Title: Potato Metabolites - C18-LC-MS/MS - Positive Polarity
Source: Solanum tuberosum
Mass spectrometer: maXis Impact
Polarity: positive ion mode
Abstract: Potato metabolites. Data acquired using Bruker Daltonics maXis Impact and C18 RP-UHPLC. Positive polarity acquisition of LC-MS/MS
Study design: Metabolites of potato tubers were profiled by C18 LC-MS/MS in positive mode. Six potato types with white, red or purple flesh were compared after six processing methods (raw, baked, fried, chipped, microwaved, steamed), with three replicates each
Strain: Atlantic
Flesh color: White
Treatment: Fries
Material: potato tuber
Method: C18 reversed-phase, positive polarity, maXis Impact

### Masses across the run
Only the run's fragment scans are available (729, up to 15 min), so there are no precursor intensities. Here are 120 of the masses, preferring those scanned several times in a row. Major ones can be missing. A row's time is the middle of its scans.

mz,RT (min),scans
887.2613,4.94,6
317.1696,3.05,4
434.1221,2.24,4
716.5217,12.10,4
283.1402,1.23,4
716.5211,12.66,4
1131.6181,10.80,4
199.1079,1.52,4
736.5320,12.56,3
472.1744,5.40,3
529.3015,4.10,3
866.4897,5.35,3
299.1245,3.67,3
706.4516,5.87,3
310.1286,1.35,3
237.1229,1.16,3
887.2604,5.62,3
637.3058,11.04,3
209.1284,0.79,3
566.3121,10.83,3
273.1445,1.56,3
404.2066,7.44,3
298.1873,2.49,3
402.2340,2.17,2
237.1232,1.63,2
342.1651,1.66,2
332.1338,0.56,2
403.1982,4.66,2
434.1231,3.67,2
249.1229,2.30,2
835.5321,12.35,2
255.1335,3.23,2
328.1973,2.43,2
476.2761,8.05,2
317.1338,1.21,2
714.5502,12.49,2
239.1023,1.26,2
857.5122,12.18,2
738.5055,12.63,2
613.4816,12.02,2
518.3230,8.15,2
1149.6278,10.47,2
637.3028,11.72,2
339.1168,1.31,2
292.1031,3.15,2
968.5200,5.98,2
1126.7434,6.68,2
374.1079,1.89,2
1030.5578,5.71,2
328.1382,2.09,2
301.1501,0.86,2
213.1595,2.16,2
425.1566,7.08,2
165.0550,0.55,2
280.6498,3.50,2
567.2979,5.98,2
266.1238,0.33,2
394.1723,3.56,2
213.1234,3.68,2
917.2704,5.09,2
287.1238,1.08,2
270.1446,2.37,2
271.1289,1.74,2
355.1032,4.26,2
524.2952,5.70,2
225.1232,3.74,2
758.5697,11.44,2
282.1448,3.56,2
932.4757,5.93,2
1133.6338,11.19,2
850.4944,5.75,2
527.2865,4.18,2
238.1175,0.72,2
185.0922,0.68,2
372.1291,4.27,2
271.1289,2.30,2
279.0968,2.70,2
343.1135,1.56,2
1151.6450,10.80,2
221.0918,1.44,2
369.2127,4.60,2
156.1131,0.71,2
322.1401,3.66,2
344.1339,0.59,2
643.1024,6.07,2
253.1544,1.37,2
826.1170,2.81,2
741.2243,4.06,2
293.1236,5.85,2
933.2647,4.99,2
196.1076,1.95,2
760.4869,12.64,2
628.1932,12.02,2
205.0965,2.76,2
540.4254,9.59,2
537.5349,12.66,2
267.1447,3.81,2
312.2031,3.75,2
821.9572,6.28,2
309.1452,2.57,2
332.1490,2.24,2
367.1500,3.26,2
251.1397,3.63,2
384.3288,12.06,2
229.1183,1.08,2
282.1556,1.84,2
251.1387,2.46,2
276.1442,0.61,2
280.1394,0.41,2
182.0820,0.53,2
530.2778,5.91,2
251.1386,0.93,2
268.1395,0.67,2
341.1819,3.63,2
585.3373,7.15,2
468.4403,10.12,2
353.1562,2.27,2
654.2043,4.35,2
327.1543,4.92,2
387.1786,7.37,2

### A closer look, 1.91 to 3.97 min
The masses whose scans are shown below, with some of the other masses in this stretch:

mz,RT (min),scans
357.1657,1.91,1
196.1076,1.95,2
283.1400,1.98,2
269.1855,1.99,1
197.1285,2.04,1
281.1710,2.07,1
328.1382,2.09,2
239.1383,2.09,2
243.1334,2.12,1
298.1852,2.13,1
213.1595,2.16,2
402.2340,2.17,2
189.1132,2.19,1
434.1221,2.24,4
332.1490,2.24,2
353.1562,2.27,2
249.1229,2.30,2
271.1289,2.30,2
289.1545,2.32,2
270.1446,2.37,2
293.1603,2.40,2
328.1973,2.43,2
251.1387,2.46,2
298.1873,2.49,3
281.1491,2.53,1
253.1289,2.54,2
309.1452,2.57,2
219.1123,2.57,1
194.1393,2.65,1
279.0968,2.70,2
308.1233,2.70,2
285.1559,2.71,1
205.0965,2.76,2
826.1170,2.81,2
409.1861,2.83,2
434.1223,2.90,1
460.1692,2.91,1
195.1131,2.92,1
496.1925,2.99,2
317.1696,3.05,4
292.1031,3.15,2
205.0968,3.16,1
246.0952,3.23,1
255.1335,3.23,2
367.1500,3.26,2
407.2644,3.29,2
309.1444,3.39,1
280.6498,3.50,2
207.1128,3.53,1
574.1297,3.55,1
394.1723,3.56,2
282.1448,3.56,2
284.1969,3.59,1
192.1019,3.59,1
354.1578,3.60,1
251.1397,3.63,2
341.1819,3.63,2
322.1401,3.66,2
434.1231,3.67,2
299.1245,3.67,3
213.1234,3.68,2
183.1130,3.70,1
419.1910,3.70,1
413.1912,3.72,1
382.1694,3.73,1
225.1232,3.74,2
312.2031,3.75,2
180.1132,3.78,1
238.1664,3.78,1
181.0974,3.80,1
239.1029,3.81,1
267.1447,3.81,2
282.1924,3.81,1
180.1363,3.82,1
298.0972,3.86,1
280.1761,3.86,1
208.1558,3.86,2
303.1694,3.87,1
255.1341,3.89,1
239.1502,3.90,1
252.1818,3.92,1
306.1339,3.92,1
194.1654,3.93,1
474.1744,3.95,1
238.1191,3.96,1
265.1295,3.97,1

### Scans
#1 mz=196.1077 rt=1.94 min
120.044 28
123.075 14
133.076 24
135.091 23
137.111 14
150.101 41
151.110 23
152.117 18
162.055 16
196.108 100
Ion C9H14N3O2+, likely [M+H]+ of C9H13N3O2; structure open.

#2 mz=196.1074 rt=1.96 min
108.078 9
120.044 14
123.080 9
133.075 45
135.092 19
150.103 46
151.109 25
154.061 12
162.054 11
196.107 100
The ion is C9H14N3O2+. (p = 1.00).
Fragment ions: m/z 196.107 precursor | m/z 154.061 C6H8N3O2+ (loss of C3H6) | m/z 151.109 C8H13N3+• | m/z 150.103 C8H12N3+ (loss of CH2O2) | m/z 135.092 C8H11N2+ (loss of CH3NO2) | m/z 133.075 C8H9N2+ (loss of CH5NO2) | m/z 123.080 C8H11O+ (loss of CH3N3O) | m/z 120.044 C7H6NO+ (loss of C2H8N2O)

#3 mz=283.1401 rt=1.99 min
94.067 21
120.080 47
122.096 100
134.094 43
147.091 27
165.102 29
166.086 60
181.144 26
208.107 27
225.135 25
Mass differences fit C2H5NO2 to 208.107. Fragments with one fitting formula: 122.096 C8H12N+. Candidate ion formulas, none certain: C12H19N4O4+, score 0.16. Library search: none.

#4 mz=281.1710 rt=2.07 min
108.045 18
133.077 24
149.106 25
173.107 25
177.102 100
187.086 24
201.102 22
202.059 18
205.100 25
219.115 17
No formula scored well. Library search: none.

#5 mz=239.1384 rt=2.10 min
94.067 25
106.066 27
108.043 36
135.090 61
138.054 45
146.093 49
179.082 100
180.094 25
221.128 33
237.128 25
Tentative composition C12H19N2O3+. (p = 0.66).
Fragment ions: m/z 221.128 C12H17N2O2+ (loss of H2O) | m/z 179.082 C9H11N2O2+ (loss of C3H8O) | m/z 138.054 C7H8NO2+ | m/z 135.090 C8H11N2+ | m/z 106.066 C7H8N+
Possible structures for C12H18N2O3 [M+H]+ (probability): N-[3-[bis(2-hydroxyethyl)amino]phenyl]acetamide, CC(=O)Nc1cccc(N(CCO)CCO)c1 (0.15) | none of these (0.85)

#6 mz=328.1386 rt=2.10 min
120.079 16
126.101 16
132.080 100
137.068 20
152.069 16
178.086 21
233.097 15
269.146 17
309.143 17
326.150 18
The ion is C15H22NO7+. A better scan would help confirm this.

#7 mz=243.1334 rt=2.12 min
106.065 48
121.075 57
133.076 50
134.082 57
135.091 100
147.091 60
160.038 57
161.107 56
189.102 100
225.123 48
Ion C11H19N2O4+, likely [M+H]+ of C11H18N2O4; structure open. (p = 0.74).
Fragment ions: m/z 225.123 C11H17N2O3+ (loss of H2O) | m/z 189.102 C11H13N2O+ (loss of 3 H2O) | m/z 161.107 C10H13N2+ | m/z 147.091 C9H11N2+ | m/z 135.091 C8H11N2+ | m/z 133.076 C8H9N2+ | m/z 121.075 C7H9N2+ | m/z 106.065 C7H8N+

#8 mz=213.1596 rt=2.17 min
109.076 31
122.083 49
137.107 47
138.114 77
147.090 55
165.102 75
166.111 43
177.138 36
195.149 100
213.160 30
The ion is C11H21N2O2+. (p = 0.99).
Fragment ions: m/z 213.160 precursor | m/z 195.149 C11H19N2O+ (loss of H2O) | m/z 177.138 C11H17N2+ (loss of 2 H2O) | m/z 166.111 C9H14N2O+• | m/z 165.102 C9H13N2O+ | m/z 147.090 C9H11N2+ | m/z 137.107 C8H13N2+ (loss of C3H8O2) | m/z 122.083 C7H10N2+• | m/z 109.076 C6H9N2+

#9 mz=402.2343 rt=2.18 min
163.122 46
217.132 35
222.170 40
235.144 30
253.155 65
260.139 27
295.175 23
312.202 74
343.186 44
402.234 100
Ion C17H32N5O6+, likely [M+H]+ of C17H31N5O6; structure open. (p = 0.75).
Fragment ions: m/z 402.234 precursor | m/z 343.186 C16H27N2O6+ (loss of CH5N3) | m/z 312.202 C14H26N5O3+ (loss of C3H6O3) | m/z 295.175 C14H23N4O3+ | m/z 260.139 C14H18N3O2+ | m/z 253.155 C13H21N2O3+ | m/z 235.144 C13H19N2O2+ | m/z 163.122 C10H15N2+

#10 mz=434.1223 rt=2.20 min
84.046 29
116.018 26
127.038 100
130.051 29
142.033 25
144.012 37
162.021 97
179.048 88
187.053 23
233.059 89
Ion C16H24N3O9S+, likely [M+H]+ of C16H23N3O9S; structure open. (p = 0.94).
Fragment ions: m/z 187.053 C7H11N2O2S+ | m/z 162.021 C5H8NO3S+ | m/z 144.012 C5H6NO2S+ | m/z 142.033 C6H8NOS+ | m/z 116.018 C4H6NOS+ | m/z 84.046 C4H6NO+

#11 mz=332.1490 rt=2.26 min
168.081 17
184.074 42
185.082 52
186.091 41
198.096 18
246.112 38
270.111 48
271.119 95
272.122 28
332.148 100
Mass differences fit C6H10O4 to 186.091. No formula scored well. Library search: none.

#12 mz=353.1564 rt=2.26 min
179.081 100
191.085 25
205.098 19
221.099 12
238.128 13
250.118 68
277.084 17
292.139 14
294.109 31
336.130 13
Mass differences fit NH3 to 336.130. No formula scored well. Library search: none.

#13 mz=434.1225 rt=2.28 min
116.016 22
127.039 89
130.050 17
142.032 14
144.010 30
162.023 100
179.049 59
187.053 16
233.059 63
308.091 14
Ion C16H24N3O9S+, likely [M+H]+ of C16H23N3O9S; structure open. (p = 0.96).
Fragment ions: m/z 308.091 C10H18N3O6S+ | m/z 187.053 C7H11N2O2S+ | m/z 162.023 C5H8NO3S+ | m/z 144.010 C5H6NO2S+ | m/z 142.032 C6H8NOS+ | m/z 130.050 C5H8NO3+ | m/z 127.039 C6H7O3+ | m/z 116.016 C4H6NOS+

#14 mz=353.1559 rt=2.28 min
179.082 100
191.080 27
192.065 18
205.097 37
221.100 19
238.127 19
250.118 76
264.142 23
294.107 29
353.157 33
No formula scored well. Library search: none.

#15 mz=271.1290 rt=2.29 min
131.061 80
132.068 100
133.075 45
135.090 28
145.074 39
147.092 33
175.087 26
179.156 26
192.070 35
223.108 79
Tentative composition C12H19N2O5+. (p = 0.58).
Fragment ions: m/z 223.108 C11H15N2O3+ (loss of CH4O2) | m/z 175.087 C10H11N2O+ | m/z 147.092 C9H11N2+ | m/z 133.075 C8H9N2+ | m/z 132.068 C8H8N2+• | m/z 131.061 C8H7N2+
Possible structures for C12H18N2O5 [M+H]+ (probability): 6-(phenylhydrazinylidene)hexane-1,2,3,4,5-pentol, OCC(O)C(O)C(O)C(O)C=NNc1ccccc1 (0.19) | 5-(phenylhydrazinylidene)hexane-1,2,3,4,6-pentol, OCC(=NNc1ccccc1)C(O)C(O)C(O)CO (0.10) | none of these (0.71)

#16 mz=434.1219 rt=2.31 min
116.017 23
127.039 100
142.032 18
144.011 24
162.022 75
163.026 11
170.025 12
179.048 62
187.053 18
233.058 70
Ion C16H24N3O9S+, likely [M+H]+ of C16H23N3O9S; structure open. (p = 0.97).
Fragment ions: m/z 162.022 C5H8NO3S+ | m/z 144.011 C5H6NO2S+ | m/z 142.032 C6H8NOS+ | m/z 127.039 C6H7O3+ | m/z 116.017 C4H6NOS+

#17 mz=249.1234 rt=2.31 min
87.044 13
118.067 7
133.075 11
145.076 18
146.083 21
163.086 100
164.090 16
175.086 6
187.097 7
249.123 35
Ion C13H17N2O3+, likely [M+H]+ of C13H16N2O3; structure open. (p = 0.81).
Fragment ions: m/z 249.123 precursor | m/z 175.086 C10H11N2O+ (loss of C3H6O2) | m/z 163.086 C9H11N2O+ (loss of C4H6O2) | m/z 146.083 C9H10N2+• | m/z 145.076 C9H9N2+ | m/z 133.075 C8H9N2+ | m/z 87.044 C4H7O2+

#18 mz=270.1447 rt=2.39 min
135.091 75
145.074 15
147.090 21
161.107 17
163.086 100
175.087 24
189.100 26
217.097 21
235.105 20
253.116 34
Ion C12H20N3O4+, likely [M+H]+ of C12H19N3O4; structure open. (p = 0.86).
Fragment ions: m/z 217.097 C12H13N2O2+ (loss of 2 H2O + NH3) | m/z 175.087 C10H11N2O+ | m/z 163.086 C9H11N2O+ | m/z 161.107 C10H13N2+ | m/z 147.090 C9H11N2+ | m/z 135.091 C8H11N2+

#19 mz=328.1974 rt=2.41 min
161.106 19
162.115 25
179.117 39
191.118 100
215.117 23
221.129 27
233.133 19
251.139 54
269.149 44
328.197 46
No formula scored well. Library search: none.

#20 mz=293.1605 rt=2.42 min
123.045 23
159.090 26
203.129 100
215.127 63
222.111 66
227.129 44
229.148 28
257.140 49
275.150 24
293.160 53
Ion C14H21N4O3+, likely [M+H]+ of C14H20N4O3; structure open. (p = 0.90).
Fragment ions: m/z 293.160 precursor | m/z 275.150 C14H19N4O2+ (loss of H2O) | m/z 257.140 C14H17N4O+ (loss of 2 H2O) | m/z 227.129 C13H15N4+ | m/z 203.129 C11H15N4+ (loss of C3H6O3) | m/z 123.045 C7H7O2+

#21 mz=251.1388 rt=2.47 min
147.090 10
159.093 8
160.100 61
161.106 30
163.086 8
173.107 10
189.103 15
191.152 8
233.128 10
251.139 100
Ion C13H19N2O3+, likely [M+H]+ of C13H18N2O3; structure open. (p = 0.84).
Fragment ions: m/z 251.139 precursor | m/z 233.128 C13H17N2O2+ (loss of H2O) | m/z 189.103 C11H13N2O+ (loss of C2H6O2) | m/z 173.107 C11H13N2+ (loss of C2H6O3) | m/z 163.086 C9H11N2O+ (loss of C4H8O2) | m/z 160.100 C10H12N2+•

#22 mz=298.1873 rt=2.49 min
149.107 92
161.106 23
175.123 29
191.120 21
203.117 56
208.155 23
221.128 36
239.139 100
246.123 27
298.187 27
Tentative composition C13H24N5O3+. (p = 0.51).
Fragment ions: m/z 298.187 precursor | m/z 239.139 C12H19N2O3+ (loss of CH5N3) | m/z 221.128 C12H17N2O2+ (loss of CH7N3O) | m/z 208.155 C10H18N5+ (loss of C3H6O3) | m/z 203.117 C12H15N2O+ | m/z 175.123 C11H15N2+ | m/z 161.106 C10H13N2+ | m/z 149.107 C9H13N2+

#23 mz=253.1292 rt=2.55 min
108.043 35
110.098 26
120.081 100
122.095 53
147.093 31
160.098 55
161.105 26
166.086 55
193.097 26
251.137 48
Tentative composition C11H17N4O3+. (p = 0.56).
Fragment ions: m/z 193.097 C10H13N2O2+ (loss of CH4N2O) | m/z 166.086 C9H12NO2+ (loss of C2H5N3O) | m/z 160.098 C10H12N2+• | m/z 122.095 C8H12N+ | m/z 120.081 C8H10N+ | m/z 108.043 C6H6NO+

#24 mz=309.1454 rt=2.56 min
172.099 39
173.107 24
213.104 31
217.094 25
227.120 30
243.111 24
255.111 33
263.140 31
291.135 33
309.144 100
Ion C15H21N2O5+, likely [M+H]+ of C15H20N2O5; structure open. (p = 0.82).
Fragment ions: m/z 309.144 precursor | m/z 291.135 C15H19N2O4+ (loss of H2O) | m/z 263.140 C14H19N2O3+ (loss of CH2O2) | m/z 255.111 C15H15N2O2+ (loss of 3 H2O) | m/z 243.111 C14H15N2O2+ | m/z 173.107 C11H13N2+ | m/z 172.099 C11H12N2+•

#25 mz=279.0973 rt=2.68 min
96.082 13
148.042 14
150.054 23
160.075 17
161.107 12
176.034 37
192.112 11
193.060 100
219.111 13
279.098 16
Tentative composition C13H15N2O5+. (p = 0.60).
Fragment ions: m/z 279.098 precursor | m/z 193.060 C9H9N2O3+ (loss of C4H6O2) | m/z 176.034 C9H6NO3+ | m/z 161.107 C10H13N2+ | m/z 160.075 C10H10NO+ | m/z 150.054 C8H8NO2+

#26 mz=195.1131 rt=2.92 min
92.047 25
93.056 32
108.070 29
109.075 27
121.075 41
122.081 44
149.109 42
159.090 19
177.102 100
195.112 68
Ion C10H15N2O2+, likely [M+H]+ of C10H14N2O2; structure open. Much of the strong signal is not assigned to this ion.

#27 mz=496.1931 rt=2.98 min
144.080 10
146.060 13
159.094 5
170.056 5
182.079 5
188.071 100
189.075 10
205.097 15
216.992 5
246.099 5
Ion C22H30N3O10+, likely [M+H]+ of C22H29N3O10; structure open. (p = 0.80). Likely class: Carboxylic acids and derivatives.
Fragment ions: m/z 216.992 C2H5N2O10+ | m/z 205.097 C11H13N2O2+ | m/z 188.071 C11H10NO2+ | m/z 170.056 C6H8N3O3+ | m/z 146.060 C9H8NO+ | m/z 144.080 C10H10N+

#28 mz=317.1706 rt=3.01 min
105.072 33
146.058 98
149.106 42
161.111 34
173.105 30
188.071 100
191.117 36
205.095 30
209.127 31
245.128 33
Ion C14H25N2O6+, likely [M+H]+ of C14H24N2O6; structure open. A better scan would help confirm this. (p = 0.90).
Fragment ions: m/z 245.128 C14H17N2O2+ | m/z 209.127 C11H17N2O2+ | m/z 205.095 C11H13N2O2+ | m/z 191.117 C11H15N2O+ | m/z 188.071 C11H10NO2+ | m/z 149.106 C9H13N2+
Possible structures for C14H24N2O6 [M+H]+ (probability): CC(c1cnc(C(C)C(O)C(O)CO)cn1)C(O)C(O)CO (0.16) | none of these (0.84)

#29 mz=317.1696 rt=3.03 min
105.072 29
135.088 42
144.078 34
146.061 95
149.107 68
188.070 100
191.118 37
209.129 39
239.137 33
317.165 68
Fragments with one fitting formula: 149.107 C9H13N2+. No formula scored well. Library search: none.

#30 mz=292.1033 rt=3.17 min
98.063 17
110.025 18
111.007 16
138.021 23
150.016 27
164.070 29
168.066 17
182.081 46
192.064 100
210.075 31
Tentative composition C11H18NO8+. (p = 0.63).
Fragment ions: m/z 210.075 C10H12NO4+ | m/z 192.064 C10H10NO3+ | m/z 182.081 C9H12NO3+ | m/z 168.066 C8H10NO3+ | m/z 164.070 C9H10NO2+ | m/z 111.007 C5H3O3+
Possible structures for C11H17NO8 [M+H]+ (probability): neodysiherbaine A, NC(CC1(C(=O)O)CC2OCC(O)C(O)C2O1)C(=O)O (0.14) | N-Fructosyl pyroglutamate, O=C(O)C1CCC(=O)N1CC1(O)OC(CO)C(O)C1O (0.06) | none of these (0.80)

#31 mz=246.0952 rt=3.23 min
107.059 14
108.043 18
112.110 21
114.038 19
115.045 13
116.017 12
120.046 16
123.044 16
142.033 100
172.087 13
Candidate ion formulas, none certain: C14H16NOS+, score 0.58. The first would be C14H15NOS as [M+H]+. Under C14H16NOS+: fragment formulas: 142.033 C6H8NOS+, 116.017 C4H6NOS+, 114.038 C5H8NS+, 108.043 C6H6NO+. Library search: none.

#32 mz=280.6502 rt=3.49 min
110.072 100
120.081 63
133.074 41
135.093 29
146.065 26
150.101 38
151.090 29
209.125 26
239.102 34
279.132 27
No formula scored well. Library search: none.

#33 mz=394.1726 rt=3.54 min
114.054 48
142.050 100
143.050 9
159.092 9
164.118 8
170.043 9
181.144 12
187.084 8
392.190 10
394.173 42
Ion C17H24N5O6+, likely [M+H]+ of C17H23N5O6; structure open. A better scan would help confirm this. (p = 0.70).
Fragment ions: m/z 394.173 precursor | m/z 181.144 C9H17N4+ | m/z 164.118 C9H14N3+ | m/z 159.092 C10H11N2+ | m/z 143.050 C10H7O+ | m/z 142.050 C6H8NO3+ | m/z 114.054 C5H8NO2+

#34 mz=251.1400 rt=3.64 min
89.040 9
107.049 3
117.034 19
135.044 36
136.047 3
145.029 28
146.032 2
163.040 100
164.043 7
Likely Caffeoyl putrescin, NCCCCNC(=O)C=Cc1ccc(O)c(O)c1 (C13H18N2O3, [M+H]+). (p = 0.88).
Fragment ions: m/z 163.040 C9H7O3+ caffeoyl acylium | m/z 135.044 C8H7O2+ (piece *C=Cc1ccc(O)c(O)c1) | m/z 117.034 C8H5O+ | m/z 89.040 C7H5+
Possible structures for C13H18N2O3 [M+H]+ (probability): Caffeoyl putrescin, NCCCCNC(=O)C=Cc1ccc(O)c(O)c1 (0.88) | none of these (0.12)

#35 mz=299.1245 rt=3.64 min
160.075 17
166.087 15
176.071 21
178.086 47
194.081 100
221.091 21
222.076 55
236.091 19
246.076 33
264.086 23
Tentative composition C13H19N2O6+. (p = 0.81).
Fragment ions: m/z 264.086 C13H14NO5+ (loss of H2O + NH3) | m/z 246.076 C13H12NO4+ (loss of 2 H2O + NH3) | m/z 236.091 C12H14NO4+ (loss of CH5NO2) | m/z 222.076 C11H12NO4+ (loss of C2H7NO2) | m/z 221.091 C11H13N2O3+ (loss of C2H6O3) | m/z 194.081 C10H12NO3+ | m/z 178.086 C10H12NO2+ | m/z 176.071 C10H10NO2+ | m/z 166.087 C9H12NO2+ | m/z 160.075 C10H10NO+

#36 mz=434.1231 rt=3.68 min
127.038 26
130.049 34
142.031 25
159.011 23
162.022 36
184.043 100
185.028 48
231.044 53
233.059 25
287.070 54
Ion C16H24N3O9S+, likely [M+H]+ of C16H23N3O9S; structure open. (p = 0.76).
Fragment ions: m/z 287.070 C11H15N2O5S+ | m/z 184.043 C8H10NO2S+ | m/z 162.022 C5H8NO3S+ | m/z 159.011 C6H7O3S+ | m/z 130.049 C5H8NO3+

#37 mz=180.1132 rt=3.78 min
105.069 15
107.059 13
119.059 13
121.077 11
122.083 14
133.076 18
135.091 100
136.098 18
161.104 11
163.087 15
Ion C9H14N3O+, likely [M+H]+ of C9H13N3O; structure open. (p = 0.85).
Fragment ions: m/z 163.087 C9H11N2O+ (loss of NH3) | m/z 136.098 C8H12N2+• | m/z 135.091 C8H11N2+ (loss of CH3NO) | m/z 133.076 C8H9N2+ (loss of CH5NO) | m/z 122.083 C7H10N2+• | m/z 121.077 C7H9N2+ (loss of C2H5NO) | m/z 105.069 C8H9+ (loss of CH5N3O)

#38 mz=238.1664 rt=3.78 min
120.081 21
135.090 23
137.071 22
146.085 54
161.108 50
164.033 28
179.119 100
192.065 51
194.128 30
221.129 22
No formula scored well. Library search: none.

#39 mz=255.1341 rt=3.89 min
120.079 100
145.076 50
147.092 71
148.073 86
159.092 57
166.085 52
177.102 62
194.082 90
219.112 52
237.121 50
Tentative composition C12H19N2O4+. (p = 0.69).
Fragment ions: m/z 237.121 C12H17N2O3+ (loss of H2O) | m/z 219.112 C12H15N2O2+ (loss of 2 H2O) | m/z 194.082 C10H12NO3+ (loss of C2H7NO) | m/z 177.102 C10H13N2O+ (loss of C2H6O3) | m/z 166.085 C9H12NO2+ (loss of C3H7NO2) | m/z 159.092 C10H11N2+ | m/z 147.092 C9H11N2+ | m/z 145.076 C9H9N2+ | m/z 120.079 C8H10N+

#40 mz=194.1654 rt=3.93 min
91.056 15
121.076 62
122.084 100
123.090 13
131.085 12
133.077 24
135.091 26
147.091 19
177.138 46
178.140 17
Ion C11H20N3+, likely [M+H]+ of C11H19N3; structure open. A better scan would help confirm this. (p = 0.84).
Fragment ions: m/z 177.138 C11H17N2+ (loss of NH3) | m/z 135.091 C8H11N2+ (loss of C3H9N) | m/z 122.084 C7H10N2+• | m/z 121.076 C7H9N2+ (loss of C4H11N)

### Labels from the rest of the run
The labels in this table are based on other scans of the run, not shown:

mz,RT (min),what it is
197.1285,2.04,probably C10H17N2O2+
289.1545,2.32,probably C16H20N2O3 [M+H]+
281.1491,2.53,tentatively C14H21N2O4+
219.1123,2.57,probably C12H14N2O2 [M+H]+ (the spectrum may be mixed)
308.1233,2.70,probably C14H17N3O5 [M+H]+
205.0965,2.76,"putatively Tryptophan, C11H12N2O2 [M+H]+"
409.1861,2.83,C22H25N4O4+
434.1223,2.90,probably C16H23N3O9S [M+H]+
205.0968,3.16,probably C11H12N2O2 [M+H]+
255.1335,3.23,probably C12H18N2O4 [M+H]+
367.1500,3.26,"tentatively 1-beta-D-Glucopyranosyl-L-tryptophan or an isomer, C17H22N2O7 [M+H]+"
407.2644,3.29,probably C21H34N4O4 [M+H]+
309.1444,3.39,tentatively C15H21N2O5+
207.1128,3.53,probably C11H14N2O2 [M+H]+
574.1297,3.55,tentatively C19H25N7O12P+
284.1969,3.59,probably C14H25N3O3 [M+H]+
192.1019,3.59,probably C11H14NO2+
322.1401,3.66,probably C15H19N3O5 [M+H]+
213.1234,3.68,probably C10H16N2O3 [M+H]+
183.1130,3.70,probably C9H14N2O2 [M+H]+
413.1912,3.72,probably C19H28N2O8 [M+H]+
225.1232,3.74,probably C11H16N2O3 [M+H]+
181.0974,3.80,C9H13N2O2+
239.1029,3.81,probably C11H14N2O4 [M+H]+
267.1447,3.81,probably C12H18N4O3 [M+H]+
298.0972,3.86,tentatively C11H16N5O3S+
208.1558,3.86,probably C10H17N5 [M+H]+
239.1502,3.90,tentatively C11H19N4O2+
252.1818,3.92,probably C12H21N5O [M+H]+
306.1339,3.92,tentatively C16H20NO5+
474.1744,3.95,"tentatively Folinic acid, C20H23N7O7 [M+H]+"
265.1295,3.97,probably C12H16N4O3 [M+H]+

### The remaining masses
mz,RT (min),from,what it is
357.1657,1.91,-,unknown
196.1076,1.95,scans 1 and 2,probably C9H13N3O2 [M+H]+
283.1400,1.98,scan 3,unknown
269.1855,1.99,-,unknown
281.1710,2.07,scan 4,unknown
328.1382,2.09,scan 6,probably C15H22NO7+
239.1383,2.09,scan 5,tentatively C12H19N2O3+
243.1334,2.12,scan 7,probably C11H18N2O4 [M+H]+
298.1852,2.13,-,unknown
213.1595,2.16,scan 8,C11H21N2O2+
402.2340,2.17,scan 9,probably C17H31N5O6 [M+H]+
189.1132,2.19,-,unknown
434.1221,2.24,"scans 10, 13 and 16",probably C16H23N3O9S [M+H]+
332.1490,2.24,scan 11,unknown
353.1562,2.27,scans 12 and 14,unknown
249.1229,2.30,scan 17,probably C13H16N2O3 [M+H]+
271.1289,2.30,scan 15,tentatively C12H19N2O5+
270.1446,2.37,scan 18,probably C12H19N3O4 [M+H]+
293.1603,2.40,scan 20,probably C14H20N4O3 [M+H]+
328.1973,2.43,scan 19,unknown
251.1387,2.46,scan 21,probably C13H18N2O3 [M+H]+
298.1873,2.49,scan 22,tentatively C13H24N5O3+
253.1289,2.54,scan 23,tentatively C11H17N4O3+
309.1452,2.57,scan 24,probably C15H20N2O5 [M+H]+
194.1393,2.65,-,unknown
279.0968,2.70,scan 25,tentatively C13H15N2O5+
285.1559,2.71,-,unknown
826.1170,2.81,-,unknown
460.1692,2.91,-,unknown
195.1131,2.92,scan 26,probably C10H14N2O2 [M+H]+ (the spectrum may be mixed)
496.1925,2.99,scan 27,probably C22H29N3O10 [M+H]+
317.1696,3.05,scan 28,probably C14H24N2O6 [M+H]+
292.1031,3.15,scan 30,tentatively C11H18NO8+
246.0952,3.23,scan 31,unknown
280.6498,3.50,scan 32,unknown
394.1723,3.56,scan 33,probably C17H23N5O6 [M+H]+
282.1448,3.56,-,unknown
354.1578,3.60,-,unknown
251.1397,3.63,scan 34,"likely Caffeoyl putrescin, C13H18N2O3 [M+H]+"
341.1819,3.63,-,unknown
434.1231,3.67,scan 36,probably C16H23N3O9S [M+H]+
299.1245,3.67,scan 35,tentatively C13H19N2O6+
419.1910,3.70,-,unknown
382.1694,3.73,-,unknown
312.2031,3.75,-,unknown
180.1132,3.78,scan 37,probably C9H13N3O [M+H]+
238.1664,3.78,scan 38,unknown
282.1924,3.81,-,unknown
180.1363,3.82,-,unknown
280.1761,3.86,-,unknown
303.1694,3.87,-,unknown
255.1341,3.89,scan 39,tentatively C12H19N2O4+
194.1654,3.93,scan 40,probably C11H19N3 [M+H]+
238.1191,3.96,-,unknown